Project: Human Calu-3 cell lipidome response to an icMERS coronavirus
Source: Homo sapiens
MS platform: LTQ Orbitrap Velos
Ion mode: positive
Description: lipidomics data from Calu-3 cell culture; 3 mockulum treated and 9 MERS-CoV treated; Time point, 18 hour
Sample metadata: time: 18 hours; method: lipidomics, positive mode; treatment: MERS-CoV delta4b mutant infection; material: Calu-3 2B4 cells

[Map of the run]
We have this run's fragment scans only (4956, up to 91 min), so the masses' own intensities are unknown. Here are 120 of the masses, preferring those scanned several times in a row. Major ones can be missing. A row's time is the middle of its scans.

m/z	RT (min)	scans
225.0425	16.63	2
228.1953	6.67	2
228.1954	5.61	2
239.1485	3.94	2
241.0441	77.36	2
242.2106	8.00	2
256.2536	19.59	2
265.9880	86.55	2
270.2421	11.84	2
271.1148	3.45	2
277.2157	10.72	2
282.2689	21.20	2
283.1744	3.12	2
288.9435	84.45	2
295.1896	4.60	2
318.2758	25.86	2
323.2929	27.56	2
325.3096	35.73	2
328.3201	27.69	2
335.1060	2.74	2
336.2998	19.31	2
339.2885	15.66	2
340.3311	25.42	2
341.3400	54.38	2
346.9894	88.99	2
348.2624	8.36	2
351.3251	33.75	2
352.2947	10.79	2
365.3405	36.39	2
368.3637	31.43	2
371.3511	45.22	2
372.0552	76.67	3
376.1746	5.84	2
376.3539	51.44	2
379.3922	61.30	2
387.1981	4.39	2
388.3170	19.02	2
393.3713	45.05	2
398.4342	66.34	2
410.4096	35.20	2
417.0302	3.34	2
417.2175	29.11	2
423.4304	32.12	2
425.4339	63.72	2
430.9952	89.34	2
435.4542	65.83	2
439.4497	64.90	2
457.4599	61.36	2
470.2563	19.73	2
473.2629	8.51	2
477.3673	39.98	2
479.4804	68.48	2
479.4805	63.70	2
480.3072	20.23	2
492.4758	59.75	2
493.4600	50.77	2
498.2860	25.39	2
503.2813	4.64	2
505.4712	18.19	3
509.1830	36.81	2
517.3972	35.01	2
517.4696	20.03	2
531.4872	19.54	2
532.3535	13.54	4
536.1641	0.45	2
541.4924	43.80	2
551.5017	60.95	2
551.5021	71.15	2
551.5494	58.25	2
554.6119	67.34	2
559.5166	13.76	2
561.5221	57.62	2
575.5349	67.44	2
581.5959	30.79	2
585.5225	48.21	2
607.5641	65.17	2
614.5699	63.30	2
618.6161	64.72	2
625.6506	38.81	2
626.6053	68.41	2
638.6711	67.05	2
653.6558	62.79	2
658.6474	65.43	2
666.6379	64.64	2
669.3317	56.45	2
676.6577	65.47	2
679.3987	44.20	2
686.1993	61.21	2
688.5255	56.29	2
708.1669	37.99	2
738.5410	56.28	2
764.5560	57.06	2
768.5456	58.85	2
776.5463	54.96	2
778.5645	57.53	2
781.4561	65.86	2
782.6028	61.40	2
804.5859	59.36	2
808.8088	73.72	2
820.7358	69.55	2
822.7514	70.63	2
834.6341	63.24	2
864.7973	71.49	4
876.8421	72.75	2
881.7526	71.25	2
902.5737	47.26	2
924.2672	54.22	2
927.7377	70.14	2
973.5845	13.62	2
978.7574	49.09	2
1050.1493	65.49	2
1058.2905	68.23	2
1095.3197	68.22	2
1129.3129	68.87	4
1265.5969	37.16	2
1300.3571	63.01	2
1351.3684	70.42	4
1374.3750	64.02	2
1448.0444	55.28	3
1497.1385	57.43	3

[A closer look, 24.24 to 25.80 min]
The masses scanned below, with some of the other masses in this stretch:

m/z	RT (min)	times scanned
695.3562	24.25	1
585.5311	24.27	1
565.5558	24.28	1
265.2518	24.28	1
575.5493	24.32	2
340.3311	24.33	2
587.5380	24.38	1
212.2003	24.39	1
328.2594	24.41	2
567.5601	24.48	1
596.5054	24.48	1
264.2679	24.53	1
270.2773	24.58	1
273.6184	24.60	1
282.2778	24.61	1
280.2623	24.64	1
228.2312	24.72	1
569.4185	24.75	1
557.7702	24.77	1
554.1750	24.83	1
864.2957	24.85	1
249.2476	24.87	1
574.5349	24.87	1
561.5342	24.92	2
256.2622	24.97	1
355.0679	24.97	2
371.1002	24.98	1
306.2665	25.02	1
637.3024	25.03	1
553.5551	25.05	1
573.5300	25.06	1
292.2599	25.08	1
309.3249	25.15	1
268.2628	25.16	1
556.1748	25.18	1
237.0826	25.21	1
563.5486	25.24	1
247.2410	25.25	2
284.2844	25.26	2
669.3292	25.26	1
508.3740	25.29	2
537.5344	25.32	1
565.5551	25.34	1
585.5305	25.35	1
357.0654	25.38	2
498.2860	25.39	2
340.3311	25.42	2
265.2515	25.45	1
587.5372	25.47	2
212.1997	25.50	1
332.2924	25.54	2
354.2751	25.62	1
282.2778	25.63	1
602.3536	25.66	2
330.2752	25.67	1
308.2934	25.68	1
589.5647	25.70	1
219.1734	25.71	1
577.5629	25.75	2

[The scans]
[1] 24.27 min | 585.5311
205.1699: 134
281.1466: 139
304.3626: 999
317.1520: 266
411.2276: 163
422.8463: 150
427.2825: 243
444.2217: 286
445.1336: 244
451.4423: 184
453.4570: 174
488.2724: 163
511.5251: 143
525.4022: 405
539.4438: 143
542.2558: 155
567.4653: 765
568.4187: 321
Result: Composition C36H70N2NaO2+; not identified further. Another ion of the same compound would help confirm this. Some main peaks are unassigned, so the spectrum may be mixed.

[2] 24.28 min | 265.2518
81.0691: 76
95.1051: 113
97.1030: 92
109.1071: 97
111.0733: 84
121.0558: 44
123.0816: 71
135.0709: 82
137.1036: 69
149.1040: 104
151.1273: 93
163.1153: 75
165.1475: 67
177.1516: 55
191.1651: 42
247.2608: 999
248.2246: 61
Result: Best ion formula, uncertain: C18H33O+. Another ion of the same compound would help confirm this. Some main peaks are unassigned, so the spectrum may be mixed.

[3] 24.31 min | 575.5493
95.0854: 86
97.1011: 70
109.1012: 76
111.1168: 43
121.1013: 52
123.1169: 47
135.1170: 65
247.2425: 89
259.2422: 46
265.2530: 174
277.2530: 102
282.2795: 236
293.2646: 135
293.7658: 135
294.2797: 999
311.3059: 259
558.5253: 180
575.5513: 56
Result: Likely formula C37H70N2O2 ([M+H]+, ion C37H71N2O2+).
Candidates for C37H70N2O2 [M+H]+, with the chance of each:
- 0.43 N-[[[(E)-octadec-9-enoyl]amino]methyl]octadec-9-enamide, CCCCCCCCC=CCCCCCCCC(=O)NCNC(=O)CCCCCCCC=CCCCCCCCC
- 0.57 none of these
Peak assignments:
- 95.0854 C7H11+
- 97.1011 C7H13+
- 109.1012 C8H13+
- 111.1168 C8H15+
- 121.1013 C9H13+
- 123.1169 C9H15+
- 135.1170 C10H15+
- 247.2425 C18H31+
- 259.2422 C19H31+
- 265.2530 C18H33O+
- 277.2530 C19H33O+
- 282.2795 C18H36NO+
- 294.2797 C19H36NO+
- 311.3059 C19H39N2O+
- 558.5253 C37H68NO2+ (NH3 lost)
- 575.5513 precursor

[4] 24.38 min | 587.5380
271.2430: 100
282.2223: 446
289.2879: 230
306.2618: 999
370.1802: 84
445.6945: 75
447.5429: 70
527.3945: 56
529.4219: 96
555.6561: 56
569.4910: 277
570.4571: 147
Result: Best ion formula, uncertain: C39H71O3+. Another ion of the same compound would help confirm this.

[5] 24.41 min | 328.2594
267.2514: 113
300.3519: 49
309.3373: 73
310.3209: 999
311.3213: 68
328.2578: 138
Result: Best ion formula, uncertain: C20H35NNaO+. Another ion of the same compound would help confirm this. Some main peaks are unassigned, so the spectrum may be mixed.

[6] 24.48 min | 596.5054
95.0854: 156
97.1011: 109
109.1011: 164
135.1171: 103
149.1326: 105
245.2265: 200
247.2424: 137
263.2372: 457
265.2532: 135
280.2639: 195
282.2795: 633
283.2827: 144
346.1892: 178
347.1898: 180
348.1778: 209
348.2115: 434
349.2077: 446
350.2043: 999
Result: Low-mass fragments fit 149.1326 C11H17+, 135.1171 C10H15+, 109.1011 C8H13+, 97.1011 C7H13+, 95.0854 C7H11+.

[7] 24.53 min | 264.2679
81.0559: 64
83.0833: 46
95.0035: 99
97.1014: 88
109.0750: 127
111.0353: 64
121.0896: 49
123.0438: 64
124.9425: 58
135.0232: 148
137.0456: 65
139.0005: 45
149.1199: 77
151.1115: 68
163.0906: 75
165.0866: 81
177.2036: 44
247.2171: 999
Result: Best ion formula, uncertain: C18H34N+. This scan alone may not settle the call. Some main peaks are unassigned, so the spectrum may be mixed.

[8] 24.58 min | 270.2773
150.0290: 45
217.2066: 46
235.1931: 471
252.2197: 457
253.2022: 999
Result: Best ion formula, uncertain: C17H36NO+. This scan alone may not settle the call. Some main peaks are unassigned, so the spectrum may be mixed.

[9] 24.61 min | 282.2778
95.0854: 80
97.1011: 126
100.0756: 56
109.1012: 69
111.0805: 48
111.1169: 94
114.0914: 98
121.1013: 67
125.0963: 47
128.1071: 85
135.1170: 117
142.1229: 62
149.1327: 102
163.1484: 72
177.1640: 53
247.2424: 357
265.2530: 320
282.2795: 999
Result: Tentatively the lipid FA 18:1 amide (C18H35NO, [M+H]+).
Peak assignments:
- 95.0854 C7H11+ (C11H25NO lost)
- 97.1011 C7H13+ (C11H23NO lost)
- 100.0756 C5H10NO+ (C13H26 lost)
- 109.1012 C8H13+ (C10H23NO lost)
- 111.0805 C7H11O+ (C11H25N lost)
- 111.1169 C8H15+ (C10H21NO lost)
- 114.0914 C6H12NO+ (C12H24 lost)
- 121.1013 C9H13+
- 125.0963 C8H13O+ (C10H23N lost)
- 128.1071 C7H14NO+ (C11H22 lost)
- 135.1170 C10H15+
- 142.1229 C8H16NO+ (C10H20 lost)
- 149.1327 C11H17+
- 247.2424 C18H31+ (H2O + NH3 lost)
- 265.2530 C18H33O+ (NH3 lost)
- 282.2795 precursor

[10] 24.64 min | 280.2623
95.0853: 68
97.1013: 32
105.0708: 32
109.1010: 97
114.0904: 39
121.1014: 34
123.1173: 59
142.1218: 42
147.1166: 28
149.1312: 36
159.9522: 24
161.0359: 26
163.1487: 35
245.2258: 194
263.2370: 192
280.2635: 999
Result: Likely formula C18H33NO ([M+H]+, ion C18H34NO+).
Peak assignments:
- 95.0853 C7H11+ (C11H23NO lost)
- 97.1013 C7H13+ (C11H21NO lost)
- 105.0708 C8H9+
- 109.1010 C8H13+ (C10H21NO lost)
- 114.0904 C6H12NO+ (C12H22 lost)
- 121.1014 C9H13+ (C9H21NO lost)
- 123.1173 C9H15+ (C9H19NO lost)
- 142.1218 C8H16NO+ (C10H18 lost)
- 147.1166 C11H15+
- 163.1487 C12H19+ (C6H15NO lost)
- 245.2258 C18H29+ (H2O + NH3 lost)
- 263.2370 C18H31O+ (NH3 lost)
- 280.2635 precursor

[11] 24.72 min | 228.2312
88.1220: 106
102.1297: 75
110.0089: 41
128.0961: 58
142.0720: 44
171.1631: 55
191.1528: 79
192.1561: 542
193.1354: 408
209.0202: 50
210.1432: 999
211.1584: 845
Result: Best ion formula, uncertain: C14H30NO+. This scan alone may not settle the call. Some main peaks are unassigned, so the spectrum may be mixed.

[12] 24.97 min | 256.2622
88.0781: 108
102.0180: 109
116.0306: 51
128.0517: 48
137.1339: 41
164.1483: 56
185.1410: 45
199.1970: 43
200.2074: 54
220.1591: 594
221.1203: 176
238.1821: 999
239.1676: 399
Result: Best ion formula, uncertain: C16H34NO+. Some main peaks are unassigned, so the spectrum may be mixed.

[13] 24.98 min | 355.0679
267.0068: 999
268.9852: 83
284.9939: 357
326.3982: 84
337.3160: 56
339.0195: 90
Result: Reads as siloxane background ion. This scan alone may not settle the call.

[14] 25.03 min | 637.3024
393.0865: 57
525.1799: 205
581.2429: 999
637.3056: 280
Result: Formula candidates: C27H50NaO15+ 0.69. Top candidate: [M+Na]+ of C27H50O15. Assuming C27H50NaO15+: fragment formulas: 581.2429 C23H42NaO15+, 525.1799 C19H34NaO15+, 393.0865 C11H21O15+. Precursor loses C4H8 to 581.2429.

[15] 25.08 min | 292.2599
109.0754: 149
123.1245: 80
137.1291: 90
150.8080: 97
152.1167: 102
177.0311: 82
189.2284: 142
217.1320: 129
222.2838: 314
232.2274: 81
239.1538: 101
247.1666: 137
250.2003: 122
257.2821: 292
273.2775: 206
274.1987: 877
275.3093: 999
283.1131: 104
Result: Best ion formula, uncertain: C17H35NNaO+. Another ion of the same compound would help confirm this. Some main peaks are unassigned, so the spectrum may be mixed.

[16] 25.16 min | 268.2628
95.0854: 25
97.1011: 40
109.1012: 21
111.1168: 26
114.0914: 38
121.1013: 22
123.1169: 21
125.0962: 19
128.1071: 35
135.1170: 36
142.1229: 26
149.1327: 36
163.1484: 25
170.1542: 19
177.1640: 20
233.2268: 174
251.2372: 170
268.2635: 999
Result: Composition C17H34NO+; not identified further.
Peak assignments:
- 95.0854 C7H11+ (C10H23NO lost)
- 97.1011 C7H13+ (C10H21NO lost)
- 109.1012 C8H13+ (C9H21NO lost)
- 111.1168 C8H15+ (C9H19NO lost)
- 114.0914 C6H12NO+ (C11H22 lost)
- 121.1013 C9H13+
- 123.1169 C9H15+ (C8H19NO lost)
- 125.0962 C8H13O+ (C9H21N lost)
- 128.1071 C7H14NO+ (C10H20 lost)
- 135.1170 C10H15+
- 142.1229 C8H16NO+ (C9H18 lost)
- 170.1542 C10H20NO+ (C7H14 lost)
- 233.2268 C17H29+ (H2O + NH3 lost)
- 251.2372 C17H31O+ (NH3 lost)
- 268.2635 precursor

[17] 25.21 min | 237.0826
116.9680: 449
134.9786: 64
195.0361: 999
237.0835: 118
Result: Reads as inorganic or metal-containing ion.

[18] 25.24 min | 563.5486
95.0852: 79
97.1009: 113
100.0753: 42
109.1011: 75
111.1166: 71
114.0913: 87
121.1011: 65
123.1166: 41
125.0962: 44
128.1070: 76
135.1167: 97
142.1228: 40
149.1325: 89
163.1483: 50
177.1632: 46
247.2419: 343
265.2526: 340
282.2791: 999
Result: Composition C36H71N2O2+; not identified further.
Peak assignments:
- 95.0852 C7H11+
- 97.1009 C7H13+
- 100.0753 C5H10NO+
- 109.1011 C8H13+
- 111.1166 C8H15+
- 114.0913 C6H12NO+
- 121.1011 C9H13+
- 123.1166 C9H15+
- 125.0962 C8H13O+
- 128.1070 C7H14NO+
- 135.1167 C10H15+
- 142.1228 C8H16NO+
- 149.1325 C11H17+
- 163.1483 C12H19+
- 177.1632 C13H21+
- 247.2419 C18H31+
- 265.2526 C18H33O+
- 282.2791 C18H36NO+

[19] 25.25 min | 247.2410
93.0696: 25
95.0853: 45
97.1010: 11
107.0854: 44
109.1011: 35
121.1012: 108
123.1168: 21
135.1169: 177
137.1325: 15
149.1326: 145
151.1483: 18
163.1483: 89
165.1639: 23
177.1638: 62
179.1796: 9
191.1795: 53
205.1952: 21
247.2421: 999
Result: Composition C18H31+; not identified further.
Peak assignments:
- 93.0696 C7H9+ (C11H22 lost)
- 95.0853 C7H11+ (C11H20 lost)
- 97.1010 C7H13+ (C11H18 lost)
- 107.0854 C8H11+ (C10H20 lost)
- 109.1011 C8H13+ (C10H18 lost)
- 121.1012 C9H13+ (C9H18 lost)
- 123.1168 C9H15+ (C9H16 lost)
- 135.1169 C10H15+ (C8H16 lost)
- 137.1325 C10H17+ (C8H14 lost)
- 149.1326 C11H17+ (C7H14 lost)
- 151.1483 C11H19+ (C7H12 lost)
- 163.1483 C12H19+ (C6H12 lost)
- 165.1639 C12H21+ (C6H10 lost)
- 177.1638 C13H21+ (C5H10 lost)
- 179.1796 C13H23+ (C5H8 lost)
- 191.1795 C14H23+ (C4H8 lost)
- 205.1952 C15H25+ (C3H6 lost)
- 247.2421 precursor

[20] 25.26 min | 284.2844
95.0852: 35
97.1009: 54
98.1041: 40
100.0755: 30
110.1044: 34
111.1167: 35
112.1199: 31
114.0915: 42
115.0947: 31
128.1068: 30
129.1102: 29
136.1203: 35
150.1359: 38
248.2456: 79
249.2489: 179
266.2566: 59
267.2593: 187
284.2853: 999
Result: Precursor loses NH3 to 267.2593, H2O + NH3 to 249.2489.

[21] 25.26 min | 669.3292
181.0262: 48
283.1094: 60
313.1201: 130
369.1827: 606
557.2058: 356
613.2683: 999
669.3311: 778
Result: Formula candidates: C41H46N2NaO5+ 0.22. Precursor loses C4H8 to 613.2683.

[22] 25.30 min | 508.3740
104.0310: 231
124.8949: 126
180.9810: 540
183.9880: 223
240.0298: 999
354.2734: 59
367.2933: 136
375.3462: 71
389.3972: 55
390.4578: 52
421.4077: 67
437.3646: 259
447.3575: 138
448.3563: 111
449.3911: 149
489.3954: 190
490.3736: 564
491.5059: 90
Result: Best ion formula, uncertain: C26H55NO6P+.

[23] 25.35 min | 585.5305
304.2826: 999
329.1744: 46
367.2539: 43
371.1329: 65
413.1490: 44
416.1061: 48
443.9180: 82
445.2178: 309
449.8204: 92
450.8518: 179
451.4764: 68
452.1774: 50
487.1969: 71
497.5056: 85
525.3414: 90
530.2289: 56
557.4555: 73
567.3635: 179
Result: Composition C36H70N2NaO2+; not identified further. Another ion of the same compound would help confirm this.

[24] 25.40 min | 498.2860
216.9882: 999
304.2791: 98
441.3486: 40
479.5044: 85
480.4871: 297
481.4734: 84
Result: Best ion formula, uncertain: C26H44NO6S+. This scan alone may not settle the call. Some main peaks are unassigned, so the spectrum may be mixed.

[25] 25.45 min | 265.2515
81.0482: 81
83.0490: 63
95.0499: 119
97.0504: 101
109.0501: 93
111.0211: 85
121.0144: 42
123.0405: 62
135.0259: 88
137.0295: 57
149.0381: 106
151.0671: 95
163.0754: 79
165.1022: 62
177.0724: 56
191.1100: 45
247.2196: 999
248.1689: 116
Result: Composition C18H33O+; not identified further. This scan alone may not settle the call. Some main peaks are unassigned, so the spectrum may be mixed.

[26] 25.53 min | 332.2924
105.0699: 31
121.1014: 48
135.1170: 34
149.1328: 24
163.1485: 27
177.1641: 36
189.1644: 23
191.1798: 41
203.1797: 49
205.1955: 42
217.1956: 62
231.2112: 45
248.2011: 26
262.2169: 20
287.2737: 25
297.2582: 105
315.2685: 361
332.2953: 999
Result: Composition C22H38NO+; not identified further.
Peak assignments:
- 105.0699 C8H9+
- 121.1014 C9H13+
- 135.1170 C10H15+ (C12H23NO lost)
- 149.1328 C11H17+ (C11H21NO lost)
- 163.1485 C12H19+ (C10H19NO lost)
- 177.1641 C13H21+ (C9H17NO lost)
- 189.1644 C14H21+ (C8H17NO lost)
- 191.1798 C14H23+ (C8H15NO lost)
- 203.1797 C15H23+ (C7H15NO lost)
- 205.1955 C15H25+ (C7H13NO lost)
- 217.1956 C16H25+ (C6H13NO lost)
- 231.2112 C17H27+ (C5H11NO lost)
- 248.2011 C16H26NO+ (C6H12 lost)
- 262.2169 C17H28NO+ (C5H10 lost)
- 287.2737 C21H35+ (CH3NO lost)
- 297.2582 C22H33+ (H2O + NH3 lost)
- 315.2685 C22H35O+ (NH3 lost)
- 332.2953 precursor

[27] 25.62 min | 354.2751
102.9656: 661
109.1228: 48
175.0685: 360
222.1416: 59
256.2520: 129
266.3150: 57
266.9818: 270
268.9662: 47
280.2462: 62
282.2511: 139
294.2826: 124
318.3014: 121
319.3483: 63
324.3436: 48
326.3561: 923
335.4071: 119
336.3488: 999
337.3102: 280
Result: Composition C22H37NNaO+; not identified further. Another ion of the same compound would help confirm this. Some main peaks are unassigned, so the spectrum may be mixed.

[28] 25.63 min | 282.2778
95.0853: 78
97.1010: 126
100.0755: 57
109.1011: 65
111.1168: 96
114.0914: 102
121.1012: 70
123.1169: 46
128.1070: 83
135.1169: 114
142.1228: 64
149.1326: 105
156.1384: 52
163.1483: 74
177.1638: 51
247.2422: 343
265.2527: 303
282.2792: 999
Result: Tentatively the lipid FA 18:1 amide (C18H35NO, [M+H]+).
Peak assignments:
- 95.0853 C7H11+ (C11H25NO lost)
- 97.1010 C7H13+ (C11H23NO lost)
- 100.0755 C5H10NO+ (C13H26 lost)
- 109.1011 C8H13+ (C10H23NO lost)
- 111.1168 C8H15+ (C10H21NO lost)
- 114.0914 C6H12NO+ (C12H24 lost)
- 121.1012 C9H13+
- 123.1169 C9H15+ (C9H21NO lost)
- 128.1070 C7H14NO+ (C11H22 lost)
- 135.1169 C10H15+
- 142.1228 C8H16NO+ (C10H20 lost)
- 149.1326 C11H17+
- 156.1384 C9H18NO+ (C9H18 lost)
- 247.2422 C18H31+ (H2O + NH3 lost)
- 265.2527 C18H33O+ (NH3 lost)
- 282.2792 precursor

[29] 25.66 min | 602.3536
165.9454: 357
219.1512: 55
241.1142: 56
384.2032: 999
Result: [M+Na]+ of C34H49N3O5, probably Cn1c(=O)n(Cc2cc(C(C)(C)C)c(O)c(C(C)(C)C)c2)c(=O)n(Cc2cc(C(C)(C)C)c(O)c(C(C)(C)C)c2)c1=O. This scan alone may not settle the call.
Candidates for C34H49N3O5 [M+Na]+, with the chance of each:
- 0.73 Cn1c(=O)n(Cc2cc(C(C)(C)C)c(O)c(C(C)(C)C)c2)c(=O)n(Cc2cc(C(C)(C)C)c(O)c(C(C)(C)C)c2)c1=O
- 0.27 none of these
Peak assignments:
- 384.2032 C23H27N3NaO+

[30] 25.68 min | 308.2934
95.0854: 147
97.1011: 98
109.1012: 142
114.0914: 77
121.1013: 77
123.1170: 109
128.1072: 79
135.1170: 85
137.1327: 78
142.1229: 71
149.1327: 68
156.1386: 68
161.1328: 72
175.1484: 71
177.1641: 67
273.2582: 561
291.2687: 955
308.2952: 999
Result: Composition C20H38NO+; not identified further.
Peak assignments:
- 95.0854 C7H11+
- 97.1011 C7H13+
- 109.1012 C8H13+ (C12H25NO lost)
- 114.0914 C6H12NO+ (C14H26 lost)
- 121.1013 C9H13+ (C11H25NO lost)
- 123.1170 C9H15+ (C11H23NO lost)
- 128.1072 C7H14NO+ (C13H24 lost)
- 135.1170 C10H15+ (C10H23NO lost)
- 137.1327 C10H17+ (C10H21NO lost)
- 142.1229 C8H16NO+ (C12H22 lost)
- 149.1327 C11H17+ (C9H21NO lost)
- 156.1386 C9H18NO+ (C11H20 lost)
- 161.1328 C12H17+
- 177.1641 C13H21+ (C7H17NO lost)
- 273.2582 C20H33+ (H2O + NH3 lost)
- 291.2687 C20H35O+ (NH3 lost)
- 308.2952 precursor

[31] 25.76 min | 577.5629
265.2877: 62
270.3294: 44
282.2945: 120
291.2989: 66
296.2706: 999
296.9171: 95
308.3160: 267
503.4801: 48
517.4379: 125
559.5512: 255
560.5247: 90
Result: Formula candidates: C37H73N2O2+ 0.35.

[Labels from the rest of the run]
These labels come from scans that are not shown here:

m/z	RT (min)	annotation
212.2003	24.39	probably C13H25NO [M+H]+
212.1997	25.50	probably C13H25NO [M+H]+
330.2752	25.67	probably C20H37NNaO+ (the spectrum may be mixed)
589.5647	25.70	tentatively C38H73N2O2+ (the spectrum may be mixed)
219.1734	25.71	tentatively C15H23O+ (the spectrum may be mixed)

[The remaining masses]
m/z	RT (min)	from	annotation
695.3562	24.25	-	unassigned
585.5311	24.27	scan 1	probably C36H70N2NaO2+ (the spectrum may be mixed)
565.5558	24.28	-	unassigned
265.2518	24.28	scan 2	tentatively C18H33O+ (the spectrum may be mixed)
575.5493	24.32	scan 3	probably C37H70N2O2 [M+H]+
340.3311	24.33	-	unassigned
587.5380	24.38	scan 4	tentatively C39H71O3+
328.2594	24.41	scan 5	tentatively C20H35NNaO+ (the spectrum may be mixed)
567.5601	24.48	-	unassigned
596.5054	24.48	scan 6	unassigned
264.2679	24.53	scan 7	tentatively C18H34N+ (the spectrum may be mixed)
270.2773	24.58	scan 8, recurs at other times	tentatively C17H36NO+ (the spectrum may be mixed) (perhaps background, or a peak's tail)
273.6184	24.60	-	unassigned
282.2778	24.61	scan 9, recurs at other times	tentatively FA 18:1 amide, C18H35NO [M+H]+, usually a lab contaminant (perhaps background, or a peak's tail)
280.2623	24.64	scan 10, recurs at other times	probably C18H33NO [M+H]+ (perhaps background, or a peak's tail)
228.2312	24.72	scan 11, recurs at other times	tentatively C14H30NO+ (the spectrum may be mixed) (perhaps background, or a peak's tail)
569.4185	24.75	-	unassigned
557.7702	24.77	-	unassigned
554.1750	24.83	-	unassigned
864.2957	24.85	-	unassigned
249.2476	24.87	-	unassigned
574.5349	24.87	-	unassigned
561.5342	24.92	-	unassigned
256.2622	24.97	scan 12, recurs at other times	tentatively C16H34NO+ (the spectrum may be mixed) (perhaps background, or a peak's tail)
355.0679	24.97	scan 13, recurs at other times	probably a siloxane background ion (perhaps background, or a peak's tail)
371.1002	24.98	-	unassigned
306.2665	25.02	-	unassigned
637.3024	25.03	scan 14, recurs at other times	unassigned (perhaps background, or a peak's tail)
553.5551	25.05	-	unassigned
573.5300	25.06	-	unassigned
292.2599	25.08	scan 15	tentatively C17H35NNaO+ (the spectrum may be mixed)
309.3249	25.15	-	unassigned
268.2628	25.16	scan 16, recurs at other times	C17H34NO+ (perhaps background, or a peak's tail)
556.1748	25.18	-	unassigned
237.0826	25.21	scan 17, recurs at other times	probably an inorganic or metal-containing ion (perhaps background, or a peak's tail)
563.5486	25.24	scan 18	C36H71N2O2+
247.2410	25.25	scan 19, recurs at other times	C18H31+ (perhaps background, or a peak's tail)
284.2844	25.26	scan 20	unassigned
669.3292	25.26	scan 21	unassigned
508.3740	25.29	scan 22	tentatively C26H55NO6P+
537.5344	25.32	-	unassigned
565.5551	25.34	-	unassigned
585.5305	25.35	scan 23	probably C36H70N2NaO2+
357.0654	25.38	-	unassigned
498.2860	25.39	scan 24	tentatively C26H44NO6S+ (the spectrum may be mixed)
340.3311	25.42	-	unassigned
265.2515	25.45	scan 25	probably C18H33O+ (the spectrum may be mixed)
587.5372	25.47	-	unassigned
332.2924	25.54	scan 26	C22H38NO+
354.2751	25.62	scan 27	probably C22H37NNaO+ (the spectrum may be mixed)
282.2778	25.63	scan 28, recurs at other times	tentatively FA 18:1 amide, C18H35NO [M+H]+, usually a lab contaminant (perhaps background, or a peak's tail)
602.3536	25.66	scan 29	likely Cn1c(=O)n(Cc2cc(C(C)(C)C)c(O)c(C(C)(C)C)c2)c(=O)n(Cc2cc(C(C)(C)C)c(O)c(C(C)(C)C)c2)c1=O, C34H49N3O5 [M+Na]+, usually a lab contaminant
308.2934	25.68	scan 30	C20H38NO+
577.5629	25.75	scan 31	unassigned